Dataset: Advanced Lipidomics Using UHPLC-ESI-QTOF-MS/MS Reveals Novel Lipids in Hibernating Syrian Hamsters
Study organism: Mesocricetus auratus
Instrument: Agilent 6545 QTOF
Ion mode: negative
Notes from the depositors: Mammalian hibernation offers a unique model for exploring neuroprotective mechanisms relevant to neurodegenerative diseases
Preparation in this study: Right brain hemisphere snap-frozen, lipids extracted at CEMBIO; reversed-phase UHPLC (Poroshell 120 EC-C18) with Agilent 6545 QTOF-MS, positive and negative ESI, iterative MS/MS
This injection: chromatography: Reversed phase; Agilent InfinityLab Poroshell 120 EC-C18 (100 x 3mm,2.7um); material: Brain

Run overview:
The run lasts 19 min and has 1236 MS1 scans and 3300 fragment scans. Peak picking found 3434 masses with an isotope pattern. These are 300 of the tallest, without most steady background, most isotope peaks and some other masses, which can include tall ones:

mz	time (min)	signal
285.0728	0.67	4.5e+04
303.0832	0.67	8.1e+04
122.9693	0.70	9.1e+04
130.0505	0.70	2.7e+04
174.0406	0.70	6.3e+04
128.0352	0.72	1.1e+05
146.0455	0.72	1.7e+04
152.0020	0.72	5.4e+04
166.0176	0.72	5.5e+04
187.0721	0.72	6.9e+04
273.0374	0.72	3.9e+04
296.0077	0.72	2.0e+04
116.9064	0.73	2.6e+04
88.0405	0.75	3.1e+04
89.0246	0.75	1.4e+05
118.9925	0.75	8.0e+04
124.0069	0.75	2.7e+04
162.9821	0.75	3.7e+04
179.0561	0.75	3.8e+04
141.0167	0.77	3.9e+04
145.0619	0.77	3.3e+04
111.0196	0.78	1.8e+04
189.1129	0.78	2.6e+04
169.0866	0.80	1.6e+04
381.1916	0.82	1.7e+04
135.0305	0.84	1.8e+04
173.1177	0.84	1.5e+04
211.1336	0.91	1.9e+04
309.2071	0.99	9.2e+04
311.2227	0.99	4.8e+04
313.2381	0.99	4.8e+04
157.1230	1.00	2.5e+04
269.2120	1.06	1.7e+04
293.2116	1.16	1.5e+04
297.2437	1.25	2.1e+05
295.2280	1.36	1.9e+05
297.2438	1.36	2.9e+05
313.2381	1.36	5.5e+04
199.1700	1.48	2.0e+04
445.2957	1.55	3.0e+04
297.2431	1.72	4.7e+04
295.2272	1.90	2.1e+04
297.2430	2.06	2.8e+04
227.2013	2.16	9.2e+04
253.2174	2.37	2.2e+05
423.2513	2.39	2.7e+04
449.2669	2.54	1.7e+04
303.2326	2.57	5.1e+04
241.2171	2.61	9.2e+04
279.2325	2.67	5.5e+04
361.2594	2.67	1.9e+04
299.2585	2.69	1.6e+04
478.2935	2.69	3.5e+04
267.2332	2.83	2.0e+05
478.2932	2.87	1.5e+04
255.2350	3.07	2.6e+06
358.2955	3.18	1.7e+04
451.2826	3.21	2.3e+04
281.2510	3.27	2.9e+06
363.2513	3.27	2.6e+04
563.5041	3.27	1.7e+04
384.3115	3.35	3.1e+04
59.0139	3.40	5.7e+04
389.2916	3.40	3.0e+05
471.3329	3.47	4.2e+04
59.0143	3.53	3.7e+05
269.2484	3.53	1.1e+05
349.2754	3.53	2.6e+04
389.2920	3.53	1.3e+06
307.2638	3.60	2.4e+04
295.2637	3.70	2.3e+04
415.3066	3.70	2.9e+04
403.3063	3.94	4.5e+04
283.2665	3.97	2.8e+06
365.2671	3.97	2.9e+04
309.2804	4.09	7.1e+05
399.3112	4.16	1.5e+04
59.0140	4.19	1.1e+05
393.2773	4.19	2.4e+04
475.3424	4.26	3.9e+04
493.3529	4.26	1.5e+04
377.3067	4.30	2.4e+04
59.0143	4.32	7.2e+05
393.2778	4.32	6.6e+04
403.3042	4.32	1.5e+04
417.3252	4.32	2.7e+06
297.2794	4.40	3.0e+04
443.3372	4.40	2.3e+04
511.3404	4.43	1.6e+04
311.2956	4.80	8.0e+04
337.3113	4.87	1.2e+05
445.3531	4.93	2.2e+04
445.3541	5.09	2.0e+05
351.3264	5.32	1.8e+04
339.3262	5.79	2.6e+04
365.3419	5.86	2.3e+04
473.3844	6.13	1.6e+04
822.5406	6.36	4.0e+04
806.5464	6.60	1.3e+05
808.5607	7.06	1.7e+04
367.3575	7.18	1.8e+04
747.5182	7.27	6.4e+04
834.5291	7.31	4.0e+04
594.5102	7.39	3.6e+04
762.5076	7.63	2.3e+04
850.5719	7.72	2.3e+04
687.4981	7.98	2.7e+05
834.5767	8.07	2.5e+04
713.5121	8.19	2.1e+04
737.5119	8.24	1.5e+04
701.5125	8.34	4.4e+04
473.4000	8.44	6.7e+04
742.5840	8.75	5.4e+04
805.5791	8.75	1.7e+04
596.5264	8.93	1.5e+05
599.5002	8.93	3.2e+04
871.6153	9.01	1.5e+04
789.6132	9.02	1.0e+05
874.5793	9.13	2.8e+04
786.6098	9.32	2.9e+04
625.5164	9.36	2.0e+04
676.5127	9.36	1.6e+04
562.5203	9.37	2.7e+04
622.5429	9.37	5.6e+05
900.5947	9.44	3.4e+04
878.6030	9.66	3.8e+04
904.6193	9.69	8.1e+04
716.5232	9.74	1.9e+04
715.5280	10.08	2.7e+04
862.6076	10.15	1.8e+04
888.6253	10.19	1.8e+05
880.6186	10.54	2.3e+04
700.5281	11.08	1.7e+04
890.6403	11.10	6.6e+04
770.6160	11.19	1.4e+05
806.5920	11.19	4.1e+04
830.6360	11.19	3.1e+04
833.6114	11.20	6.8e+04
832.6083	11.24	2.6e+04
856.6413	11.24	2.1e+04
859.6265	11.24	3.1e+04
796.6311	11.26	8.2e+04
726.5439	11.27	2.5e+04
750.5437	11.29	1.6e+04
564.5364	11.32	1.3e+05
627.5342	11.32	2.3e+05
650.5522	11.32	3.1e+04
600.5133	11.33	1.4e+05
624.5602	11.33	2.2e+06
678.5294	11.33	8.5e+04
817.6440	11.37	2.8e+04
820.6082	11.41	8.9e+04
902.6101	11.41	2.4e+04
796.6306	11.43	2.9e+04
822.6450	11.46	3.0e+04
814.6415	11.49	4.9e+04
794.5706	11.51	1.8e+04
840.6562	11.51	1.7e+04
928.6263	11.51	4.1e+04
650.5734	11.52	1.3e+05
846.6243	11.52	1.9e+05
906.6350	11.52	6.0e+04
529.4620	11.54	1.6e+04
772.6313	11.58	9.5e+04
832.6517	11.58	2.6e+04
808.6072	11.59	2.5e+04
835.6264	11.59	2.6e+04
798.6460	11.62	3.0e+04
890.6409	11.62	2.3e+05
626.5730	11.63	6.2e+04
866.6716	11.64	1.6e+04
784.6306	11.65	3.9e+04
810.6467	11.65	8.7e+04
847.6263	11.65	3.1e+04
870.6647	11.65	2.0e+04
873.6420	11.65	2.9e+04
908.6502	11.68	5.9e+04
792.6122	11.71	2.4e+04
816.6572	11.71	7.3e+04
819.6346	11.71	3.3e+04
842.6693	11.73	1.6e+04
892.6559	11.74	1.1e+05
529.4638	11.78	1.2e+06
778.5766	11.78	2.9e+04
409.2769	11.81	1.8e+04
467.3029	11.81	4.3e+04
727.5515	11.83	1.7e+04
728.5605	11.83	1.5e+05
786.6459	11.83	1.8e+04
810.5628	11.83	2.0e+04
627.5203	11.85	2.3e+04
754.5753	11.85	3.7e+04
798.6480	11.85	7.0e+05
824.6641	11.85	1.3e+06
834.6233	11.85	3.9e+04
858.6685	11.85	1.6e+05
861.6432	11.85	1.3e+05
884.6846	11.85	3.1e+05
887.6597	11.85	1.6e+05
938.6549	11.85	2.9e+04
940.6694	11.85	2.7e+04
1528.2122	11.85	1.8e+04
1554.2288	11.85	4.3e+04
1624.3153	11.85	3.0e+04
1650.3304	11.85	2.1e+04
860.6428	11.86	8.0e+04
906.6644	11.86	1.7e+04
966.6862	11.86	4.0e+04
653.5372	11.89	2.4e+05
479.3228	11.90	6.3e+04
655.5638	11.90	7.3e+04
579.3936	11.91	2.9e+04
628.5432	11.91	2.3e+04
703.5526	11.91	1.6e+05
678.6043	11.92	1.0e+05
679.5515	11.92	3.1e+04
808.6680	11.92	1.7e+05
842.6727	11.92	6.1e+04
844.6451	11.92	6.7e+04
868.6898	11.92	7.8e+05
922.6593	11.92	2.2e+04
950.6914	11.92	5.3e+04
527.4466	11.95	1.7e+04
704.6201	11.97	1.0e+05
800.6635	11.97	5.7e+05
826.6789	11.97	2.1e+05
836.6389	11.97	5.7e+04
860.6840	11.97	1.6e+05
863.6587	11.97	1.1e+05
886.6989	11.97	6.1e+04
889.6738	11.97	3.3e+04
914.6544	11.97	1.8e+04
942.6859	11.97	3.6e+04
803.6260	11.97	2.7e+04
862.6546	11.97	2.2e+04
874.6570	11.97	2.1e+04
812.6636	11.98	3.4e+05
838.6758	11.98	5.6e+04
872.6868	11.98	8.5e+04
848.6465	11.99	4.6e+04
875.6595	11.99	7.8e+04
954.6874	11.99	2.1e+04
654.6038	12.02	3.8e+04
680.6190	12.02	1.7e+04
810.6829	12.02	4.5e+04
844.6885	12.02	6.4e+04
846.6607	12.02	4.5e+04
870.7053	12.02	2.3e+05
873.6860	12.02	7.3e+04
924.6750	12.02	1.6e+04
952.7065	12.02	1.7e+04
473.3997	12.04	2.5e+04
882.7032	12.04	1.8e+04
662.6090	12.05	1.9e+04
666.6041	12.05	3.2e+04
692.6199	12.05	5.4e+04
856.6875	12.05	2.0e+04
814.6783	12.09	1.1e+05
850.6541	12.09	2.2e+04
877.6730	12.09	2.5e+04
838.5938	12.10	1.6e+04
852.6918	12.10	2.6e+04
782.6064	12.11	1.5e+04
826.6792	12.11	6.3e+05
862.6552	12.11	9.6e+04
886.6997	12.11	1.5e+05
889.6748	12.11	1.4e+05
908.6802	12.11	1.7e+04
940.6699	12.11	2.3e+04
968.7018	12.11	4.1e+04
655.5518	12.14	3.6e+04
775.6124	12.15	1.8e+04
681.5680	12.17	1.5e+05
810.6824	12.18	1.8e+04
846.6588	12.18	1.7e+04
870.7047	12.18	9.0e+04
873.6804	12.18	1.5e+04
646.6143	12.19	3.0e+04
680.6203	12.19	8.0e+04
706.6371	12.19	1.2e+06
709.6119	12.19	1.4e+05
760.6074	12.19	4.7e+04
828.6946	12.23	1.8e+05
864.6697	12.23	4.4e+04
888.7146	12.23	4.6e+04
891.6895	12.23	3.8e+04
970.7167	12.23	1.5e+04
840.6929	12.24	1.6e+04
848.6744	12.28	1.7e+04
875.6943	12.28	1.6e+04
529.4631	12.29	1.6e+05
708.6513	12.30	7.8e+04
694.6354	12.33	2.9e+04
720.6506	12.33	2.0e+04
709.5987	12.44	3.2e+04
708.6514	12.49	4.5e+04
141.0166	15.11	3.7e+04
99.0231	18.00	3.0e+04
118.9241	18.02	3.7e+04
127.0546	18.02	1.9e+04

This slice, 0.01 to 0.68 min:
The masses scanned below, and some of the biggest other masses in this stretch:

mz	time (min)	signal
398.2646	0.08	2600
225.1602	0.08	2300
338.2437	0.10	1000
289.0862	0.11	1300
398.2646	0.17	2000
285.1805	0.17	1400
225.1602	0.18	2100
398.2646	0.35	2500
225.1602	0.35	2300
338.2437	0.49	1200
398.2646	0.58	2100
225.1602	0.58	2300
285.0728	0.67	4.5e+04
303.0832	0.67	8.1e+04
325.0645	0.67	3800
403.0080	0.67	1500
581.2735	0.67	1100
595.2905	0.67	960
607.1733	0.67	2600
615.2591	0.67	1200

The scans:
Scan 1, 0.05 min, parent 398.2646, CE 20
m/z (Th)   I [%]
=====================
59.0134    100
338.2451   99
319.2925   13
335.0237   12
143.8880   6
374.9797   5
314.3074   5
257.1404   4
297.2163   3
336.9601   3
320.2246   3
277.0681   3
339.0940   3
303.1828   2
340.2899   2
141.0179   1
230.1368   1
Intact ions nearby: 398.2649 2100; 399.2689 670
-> Ion formula probably C20H36N3O5-. A better scan would help confirm this. Confidence 0.88.
Assigned peaks: 338.2451 = C18H32N3O3- loss of C2H4O2 | 59.0134 = C2H3O2-

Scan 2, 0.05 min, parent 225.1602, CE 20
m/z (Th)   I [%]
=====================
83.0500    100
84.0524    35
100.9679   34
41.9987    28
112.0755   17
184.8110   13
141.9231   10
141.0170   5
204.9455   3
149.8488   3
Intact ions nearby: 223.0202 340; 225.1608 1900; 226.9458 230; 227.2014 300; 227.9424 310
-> The ion is C12H21N2O2-. Confidence 0.92.
Structure candidates for C12H22N2O2 [M-H]-, most likely first: 1,8-diazacyclotetradeca-7,14-diene-7,14-diol, OC1=NCCCCCC(O)=NCCCCC1, p=0.20 | other, p=0.80
Assigned peaks: 83.0500 = C5H7O- loss of C7H14N2O | 41.9987 = CNO- loss of C11H21NO

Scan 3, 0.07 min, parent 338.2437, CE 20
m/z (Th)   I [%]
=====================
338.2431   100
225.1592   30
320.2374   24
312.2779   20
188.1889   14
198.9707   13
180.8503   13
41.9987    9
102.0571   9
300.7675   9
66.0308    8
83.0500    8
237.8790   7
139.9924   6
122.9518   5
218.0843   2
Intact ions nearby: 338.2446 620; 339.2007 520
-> Ion formula probably C18H32N3O3-.

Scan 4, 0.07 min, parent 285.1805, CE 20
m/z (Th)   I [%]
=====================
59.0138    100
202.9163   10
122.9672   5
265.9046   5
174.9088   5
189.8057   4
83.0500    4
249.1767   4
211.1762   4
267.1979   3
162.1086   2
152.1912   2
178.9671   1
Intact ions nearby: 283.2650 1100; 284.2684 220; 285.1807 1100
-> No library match. Candidate ion formulas, none certain: C14H25N2O4- 0.17. Fragments with one fitting formula: 59.0138 C2H3O2-.

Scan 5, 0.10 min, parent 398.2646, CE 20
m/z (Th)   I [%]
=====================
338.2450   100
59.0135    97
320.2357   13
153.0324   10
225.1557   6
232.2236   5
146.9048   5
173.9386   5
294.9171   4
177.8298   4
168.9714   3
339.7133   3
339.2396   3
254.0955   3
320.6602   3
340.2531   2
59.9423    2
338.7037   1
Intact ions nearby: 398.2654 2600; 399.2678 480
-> Ion formula probably C20H36N3O5-. Confidence 0.89.
Assigned peaks: 338.2450 = C18H32N3O3- loss of C2H4O2 | 59.0135 = C2H3O2-

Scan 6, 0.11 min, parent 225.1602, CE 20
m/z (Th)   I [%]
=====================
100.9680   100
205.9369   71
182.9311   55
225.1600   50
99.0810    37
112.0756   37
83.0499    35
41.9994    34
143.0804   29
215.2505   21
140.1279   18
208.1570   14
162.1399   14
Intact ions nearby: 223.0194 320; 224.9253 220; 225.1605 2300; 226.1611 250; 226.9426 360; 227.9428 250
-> Ion formula probably C12H21N2O2-. A better scan would help confirm this. Some main peaks are unassigned, so the spectrum may be mixed.

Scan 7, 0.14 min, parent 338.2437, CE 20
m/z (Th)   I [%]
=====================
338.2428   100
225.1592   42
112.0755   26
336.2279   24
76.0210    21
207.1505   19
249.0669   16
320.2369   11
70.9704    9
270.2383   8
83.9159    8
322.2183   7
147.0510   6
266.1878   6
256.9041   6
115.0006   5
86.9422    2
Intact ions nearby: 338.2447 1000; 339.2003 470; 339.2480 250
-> Ion formula probably C18H32N3O3-. Another ion of the same compound would help confirm this.

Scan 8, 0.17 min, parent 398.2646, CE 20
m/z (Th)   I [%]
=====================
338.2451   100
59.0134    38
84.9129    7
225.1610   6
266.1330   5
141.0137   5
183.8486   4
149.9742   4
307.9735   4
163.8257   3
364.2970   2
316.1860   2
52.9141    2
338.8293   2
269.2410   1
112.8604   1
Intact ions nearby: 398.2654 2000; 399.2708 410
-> Ion formula probably C20H36N3O5-. A better scan would help confirm this. Confidence 0.88.
Assigned peaks: 338.2451 = C18H32N3O3- loss of C2H4O2 | 225.1610 = C12H21N2O2- loss of C8H15NO3 | 59.0134 = C2H3O2-

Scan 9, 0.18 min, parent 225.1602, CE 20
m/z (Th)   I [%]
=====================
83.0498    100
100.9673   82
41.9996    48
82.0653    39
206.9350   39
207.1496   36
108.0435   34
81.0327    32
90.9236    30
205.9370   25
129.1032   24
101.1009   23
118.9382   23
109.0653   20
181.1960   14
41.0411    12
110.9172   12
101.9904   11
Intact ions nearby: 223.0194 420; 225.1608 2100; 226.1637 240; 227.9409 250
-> Ion formula probably C12H21N2O2-.

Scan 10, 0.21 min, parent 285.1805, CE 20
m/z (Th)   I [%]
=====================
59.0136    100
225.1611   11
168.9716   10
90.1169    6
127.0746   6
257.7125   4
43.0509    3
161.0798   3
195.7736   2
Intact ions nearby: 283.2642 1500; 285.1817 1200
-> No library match. Candidate ion formulas, none certain: C14H25N2O4- 0.21. Fragments with one fitting formula: 59.0136 C2H3O2-.

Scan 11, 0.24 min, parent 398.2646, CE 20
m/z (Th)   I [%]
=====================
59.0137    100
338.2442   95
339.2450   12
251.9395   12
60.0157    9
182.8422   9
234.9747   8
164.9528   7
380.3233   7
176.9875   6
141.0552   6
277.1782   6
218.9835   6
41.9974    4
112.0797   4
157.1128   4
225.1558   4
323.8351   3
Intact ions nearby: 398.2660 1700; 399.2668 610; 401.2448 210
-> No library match. Candidate ion formulas, none certain: C20H36N3O5- 0.34. Mass differences fit C2H4O2 to 338.2442. Fragments with one fitting formula: 141.0552 C7H9O3-, 59.0137 C2H3O2-.

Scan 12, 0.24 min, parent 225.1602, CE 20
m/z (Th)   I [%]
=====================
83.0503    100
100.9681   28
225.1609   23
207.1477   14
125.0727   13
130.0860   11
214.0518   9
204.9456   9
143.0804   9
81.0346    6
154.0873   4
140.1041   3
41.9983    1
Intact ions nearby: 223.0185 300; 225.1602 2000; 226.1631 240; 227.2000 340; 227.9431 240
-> Ion formula probably C12H21N2O2-. A better scan would help confirm this. Confidence 0.88.
Structure candidates for C12H22N2O2 [M-H]-, most likely first: 1,8-diazacyclotetradeca-7,14-diene-7,14-diol, OC1=NCCCCCC(O)=NCCCCC1, p=0.10 | other, p=0.90
Assigned peaks: 225.1609 = precursor | 125.0727 = C6H9N2O- loss of C6H12O | 83.0503 = C5H7O- loss of C7H14N2O | 81.0346 = C5H5O- loss of C7H16N2O

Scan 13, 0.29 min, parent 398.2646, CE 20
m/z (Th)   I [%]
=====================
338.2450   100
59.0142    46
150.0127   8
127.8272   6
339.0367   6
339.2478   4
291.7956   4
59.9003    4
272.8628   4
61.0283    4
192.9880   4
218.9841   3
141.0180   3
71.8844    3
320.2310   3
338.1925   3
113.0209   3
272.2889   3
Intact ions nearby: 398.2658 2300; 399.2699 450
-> Ion formula probably C20H36N3O5-. A better scan would help confirm this. Confidence 0.88.
Assigned peaks: 338.2450 = C18H32N3O3- loss of C2H4O2 | 59.0142 = C2H3O2-

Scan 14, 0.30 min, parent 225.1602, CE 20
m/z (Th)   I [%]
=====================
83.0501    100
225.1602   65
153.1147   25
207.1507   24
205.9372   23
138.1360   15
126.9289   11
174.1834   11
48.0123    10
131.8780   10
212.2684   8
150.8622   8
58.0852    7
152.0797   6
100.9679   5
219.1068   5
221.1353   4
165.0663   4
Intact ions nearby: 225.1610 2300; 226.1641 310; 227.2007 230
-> Ion formula probably C12H21N2O2-. Confidence 0.90.
Structure candidates for C12H22N2O2 [M-H]-, most likely first: 1,8-diazacyclotetradeca-7,14-diene-7,14-diol, OC1=NCCCCCC(O)=NCCCCC1, p=0.13 | other, p=0.87
Assigned peaks: 225.1602 = precursor | 207.1507 = C12H19N2O- loss of H2O | 83.0501 = C5H7O- loss of C7H14N2O

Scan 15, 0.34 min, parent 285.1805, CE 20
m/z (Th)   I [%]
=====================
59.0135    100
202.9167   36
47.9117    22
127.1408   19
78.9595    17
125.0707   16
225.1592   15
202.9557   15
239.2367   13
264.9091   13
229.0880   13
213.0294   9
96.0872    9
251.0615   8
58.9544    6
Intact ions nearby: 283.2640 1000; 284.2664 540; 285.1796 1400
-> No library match. No confident formula. Mass differences fit C2H4O2 to 225.1592. Fragments with one fitting formula: 59.0135 C2H3O2-.

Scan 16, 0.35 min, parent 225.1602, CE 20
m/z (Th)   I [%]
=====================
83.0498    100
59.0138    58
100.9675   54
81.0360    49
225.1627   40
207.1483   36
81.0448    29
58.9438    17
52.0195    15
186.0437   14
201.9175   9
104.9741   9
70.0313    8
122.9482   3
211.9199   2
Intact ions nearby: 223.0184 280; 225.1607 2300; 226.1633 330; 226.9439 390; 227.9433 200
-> Likely formula C12H22N2O2 ([M-H]-, ion C12H21N2O2-). Confidence 0.87.
Assigned peaks: 225.1627 = precursor | 83.0498 = C5H7O- loss of C7H14N2O | 81.0448 = C4H5N2- loss of C8H16O2 | 59.0138 = C2H3O2- loss of C10H18N2 | 52.0195 = C3H2N- loss of C9H19NO2

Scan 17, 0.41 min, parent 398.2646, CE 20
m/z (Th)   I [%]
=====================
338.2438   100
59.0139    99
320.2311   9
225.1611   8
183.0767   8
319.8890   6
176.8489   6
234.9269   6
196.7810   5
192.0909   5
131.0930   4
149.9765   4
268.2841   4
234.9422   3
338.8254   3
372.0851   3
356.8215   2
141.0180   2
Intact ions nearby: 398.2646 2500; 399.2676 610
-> Ion formula probably C20H36N3O5-. A better scan would help confirm this. Confidence 0.88.
Assigned peaks: 338.2438 = C18H32N3O3- loss of C2H4O2 | 225.1611 = C12H21N2O2- loss of C8H15NO3 | 183.0767 = C8H11N2O3- | 59.0139 = C2H3O2-

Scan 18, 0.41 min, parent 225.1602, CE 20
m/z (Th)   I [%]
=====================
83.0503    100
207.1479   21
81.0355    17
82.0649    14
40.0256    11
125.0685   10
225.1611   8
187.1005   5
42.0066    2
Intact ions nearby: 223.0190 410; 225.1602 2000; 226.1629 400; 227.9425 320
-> The ion is C12H21N2O2-. A better scan would help confirm this. Confidence 0.90.
Structure candidates for C12H22N2O2 [M-H]-, most likely first: 1,8-diazacyclotetradeca-7,14-diene-7,14-diol, OC1=NCCCCCC(O)=NCCCCC1, p=0.11 | other, p=0.89
Assigned peaks: 225.1611 = precursor | 83.0503 = C5H7O- loss of C7H14N2O

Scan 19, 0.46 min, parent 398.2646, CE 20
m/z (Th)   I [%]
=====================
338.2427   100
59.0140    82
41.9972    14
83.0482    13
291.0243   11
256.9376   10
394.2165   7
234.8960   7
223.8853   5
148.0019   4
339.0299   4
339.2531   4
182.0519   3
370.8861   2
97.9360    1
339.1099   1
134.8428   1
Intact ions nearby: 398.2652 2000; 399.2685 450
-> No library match. Candidate ion formulas, none certain: C20H36N3O5- 0.44. Mass differences fit C2H4O2 to 338.2427. Fragments with one fitting formula: 59.0140 C2H3O2-.

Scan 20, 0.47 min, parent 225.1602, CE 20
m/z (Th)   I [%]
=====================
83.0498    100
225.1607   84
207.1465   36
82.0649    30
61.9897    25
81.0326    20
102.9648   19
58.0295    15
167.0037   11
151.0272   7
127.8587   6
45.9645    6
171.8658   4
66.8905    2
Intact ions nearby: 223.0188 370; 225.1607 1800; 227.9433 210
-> Ion formula probably C12H21N2O2-.

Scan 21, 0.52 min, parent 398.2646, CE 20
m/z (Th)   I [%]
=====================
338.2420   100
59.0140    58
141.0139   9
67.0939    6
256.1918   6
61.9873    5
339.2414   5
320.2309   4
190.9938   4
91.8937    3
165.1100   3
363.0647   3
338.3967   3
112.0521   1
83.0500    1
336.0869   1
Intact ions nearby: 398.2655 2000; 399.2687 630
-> Ion formula probably C20H36N3O5-. A better scan would help confirm this.

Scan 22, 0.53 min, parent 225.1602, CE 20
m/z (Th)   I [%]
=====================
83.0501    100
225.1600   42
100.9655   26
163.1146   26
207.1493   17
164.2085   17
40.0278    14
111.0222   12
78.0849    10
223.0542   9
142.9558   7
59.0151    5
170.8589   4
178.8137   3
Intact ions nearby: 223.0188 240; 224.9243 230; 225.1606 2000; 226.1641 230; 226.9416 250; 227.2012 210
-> The ion is C12H21N2O2-. Confidence 0.92.
Structure candidates for C12H22N2O2 [M-H]-, most likely first: 1,8-diazacyclotetradeca-7,14-diene-7,14-diol, OC1=NCCCCCC(O)=NCCCCC1, p=0.13 | other, p=0.87
Assigned peaks: 225.1600 = precursor | 207.1493 = C12H19N2O- loss of H2O | 83.0501 = C5H7O- loss of C7H14N2O

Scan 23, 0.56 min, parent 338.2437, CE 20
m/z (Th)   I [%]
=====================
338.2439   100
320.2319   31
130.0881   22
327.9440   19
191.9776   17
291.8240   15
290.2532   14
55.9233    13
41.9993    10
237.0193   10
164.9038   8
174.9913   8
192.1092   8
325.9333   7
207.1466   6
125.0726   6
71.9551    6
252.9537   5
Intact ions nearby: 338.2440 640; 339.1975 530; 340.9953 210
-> Ion formula probably C18H32N3O3-. Another ion of the same compound would help confirm this.

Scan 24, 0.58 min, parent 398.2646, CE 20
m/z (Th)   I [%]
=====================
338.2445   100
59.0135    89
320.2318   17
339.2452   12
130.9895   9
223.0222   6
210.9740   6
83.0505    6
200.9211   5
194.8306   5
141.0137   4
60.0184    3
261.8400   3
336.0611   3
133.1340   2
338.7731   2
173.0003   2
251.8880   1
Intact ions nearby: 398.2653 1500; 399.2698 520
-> Ion formula probably C20H36N3O5-. Confidence 0.89.
Assigned peaks: 338.2445 = C18H32N3O3- loss of C2H4O2 | 83.0505 = C5H7O- | 59.0135 = C2H3O2-

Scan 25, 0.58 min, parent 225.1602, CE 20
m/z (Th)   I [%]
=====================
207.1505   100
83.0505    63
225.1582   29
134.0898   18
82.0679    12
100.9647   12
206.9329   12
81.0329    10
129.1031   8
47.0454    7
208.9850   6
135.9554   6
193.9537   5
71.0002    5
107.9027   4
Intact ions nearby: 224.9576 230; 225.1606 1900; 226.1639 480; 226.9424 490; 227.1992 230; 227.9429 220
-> Likely formula C12H22N2O2 ([M-H]-, ion C12H21N2O2-). Confidence 0.72.
Structure candidates for C12H22N2O2 [M-H]-, most likely first: 1,8-diazacyclotetradeca-7,14-diene-7,14-diol, OC1=NCCCCCC(O)=NCCCCC1, p=0.17 | other, p=0.83
Assigned peaks: 225.1582 = precursor | 207.1505 = C12H19N2O- loss of H2O | 129.1031 = C6H13N2O- loss of C6H8O | 83.0505 = C5H7O- loss of C7H14N2O

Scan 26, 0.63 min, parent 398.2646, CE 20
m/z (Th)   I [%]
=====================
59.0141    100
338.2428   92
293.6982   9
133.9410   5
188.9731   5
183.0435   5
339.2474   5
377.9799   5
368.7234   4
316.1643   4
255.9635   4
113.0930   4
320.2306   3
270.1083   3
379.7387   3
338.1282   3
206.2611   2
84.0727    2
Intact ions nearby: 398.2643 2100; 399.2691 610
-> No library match. Candidate ion formulas, none certain: C20H36N3O5- 0.46. Mass differences fit C2H4O2 to 338.2428. Fragments with one fitting formula: 59.0141 C2H3O2-.

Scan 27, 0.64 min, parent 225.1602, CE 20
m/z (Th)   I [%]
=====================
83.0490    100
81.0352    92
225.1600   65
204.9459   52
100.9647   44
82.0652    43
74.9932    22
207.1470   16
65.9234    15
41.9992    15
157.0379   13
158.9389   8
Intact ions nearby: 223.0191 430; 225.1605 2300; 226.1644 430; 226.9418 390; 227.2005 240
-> The ion is C12H21N2O2-. A better scan would help confirm this.

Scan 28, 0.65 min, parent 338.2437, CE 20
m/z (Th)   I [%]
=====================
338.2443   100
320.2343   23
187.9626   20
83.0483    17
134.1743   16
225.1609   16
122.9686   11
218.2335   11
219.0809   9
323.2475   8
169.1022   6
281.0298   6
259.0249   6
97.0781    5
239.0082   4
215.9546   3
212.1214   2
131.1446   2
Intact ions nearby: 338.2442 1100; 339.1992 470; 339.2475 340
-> Ion formula probably C18H32N3O3-. Another ion of the same compound would help confirm this.

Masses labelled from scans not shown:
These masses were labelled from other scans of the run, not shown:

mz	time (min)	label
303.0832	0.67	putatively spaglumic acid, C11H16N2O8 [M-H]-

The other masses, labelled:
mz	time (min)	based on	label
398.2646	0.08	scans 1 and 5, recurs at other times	tentatively C20H36N3O5- (perhaps background, or a peak's tail)
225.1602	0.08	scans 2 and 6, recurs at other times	C12H21N2O2- (perhaps background, or a peak's tail)
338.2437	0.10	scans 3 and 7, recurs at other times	tentatively C18H32N3O3- (perhaps background, or a peak's tail)
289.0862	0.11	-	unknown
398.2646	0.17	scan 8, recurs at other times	tentatively C20H36N3O5- (perhaps background, or a peak's tail)
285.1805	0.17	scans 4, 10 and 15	unknown
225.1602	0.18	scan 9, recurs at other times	tentatively C12H21N2O2- (perhaps background, or a peak's tail)
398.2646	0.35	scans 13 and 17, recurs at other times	tentatively C20H36N3O5- (perhaps background, or a peak's tail)
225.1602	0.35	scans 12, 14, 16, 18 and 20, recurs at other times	probably C12H22N2O2 [M-H]- (perhaps background, or a peak's tail)
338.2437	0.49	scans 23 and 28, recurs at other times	tentatively C18H32N3O3- (perhaps background, or a peak's tail)
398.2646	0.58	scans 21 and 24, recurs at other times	tentatively C20H36N3O5- (perhaps background, or a peak's tail)
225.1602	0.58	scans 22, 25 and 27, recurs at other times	probably C12H22N2O2 [M-H]- (perhaps background, or a peak's tail)
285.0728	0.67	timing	probably [M-H-H2O]- of the molecule that gives 303.0832 (putatively spaglumic acid)
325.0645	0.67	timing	probably [M+Na-2H]- of the molecule that gives 303.0832 (putatively spaglumic acid)
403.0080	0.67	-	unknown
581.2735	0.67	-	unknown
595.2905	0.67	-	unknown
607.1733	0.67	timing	probably [2M-H]- of the molecule that gives 303.0832 (putatively spaglumic acid)
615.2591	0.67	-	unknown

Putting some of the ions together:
- At 0.67 min, 4 masses probably come from one molecule, putatively spaglumic acid (C11H16N2O8): 303.0832 [M-H]-, 325.0645 [M+Na-2H]-, 285.0728 [M-H-H2O]- and 607.1733 [2M-H]-.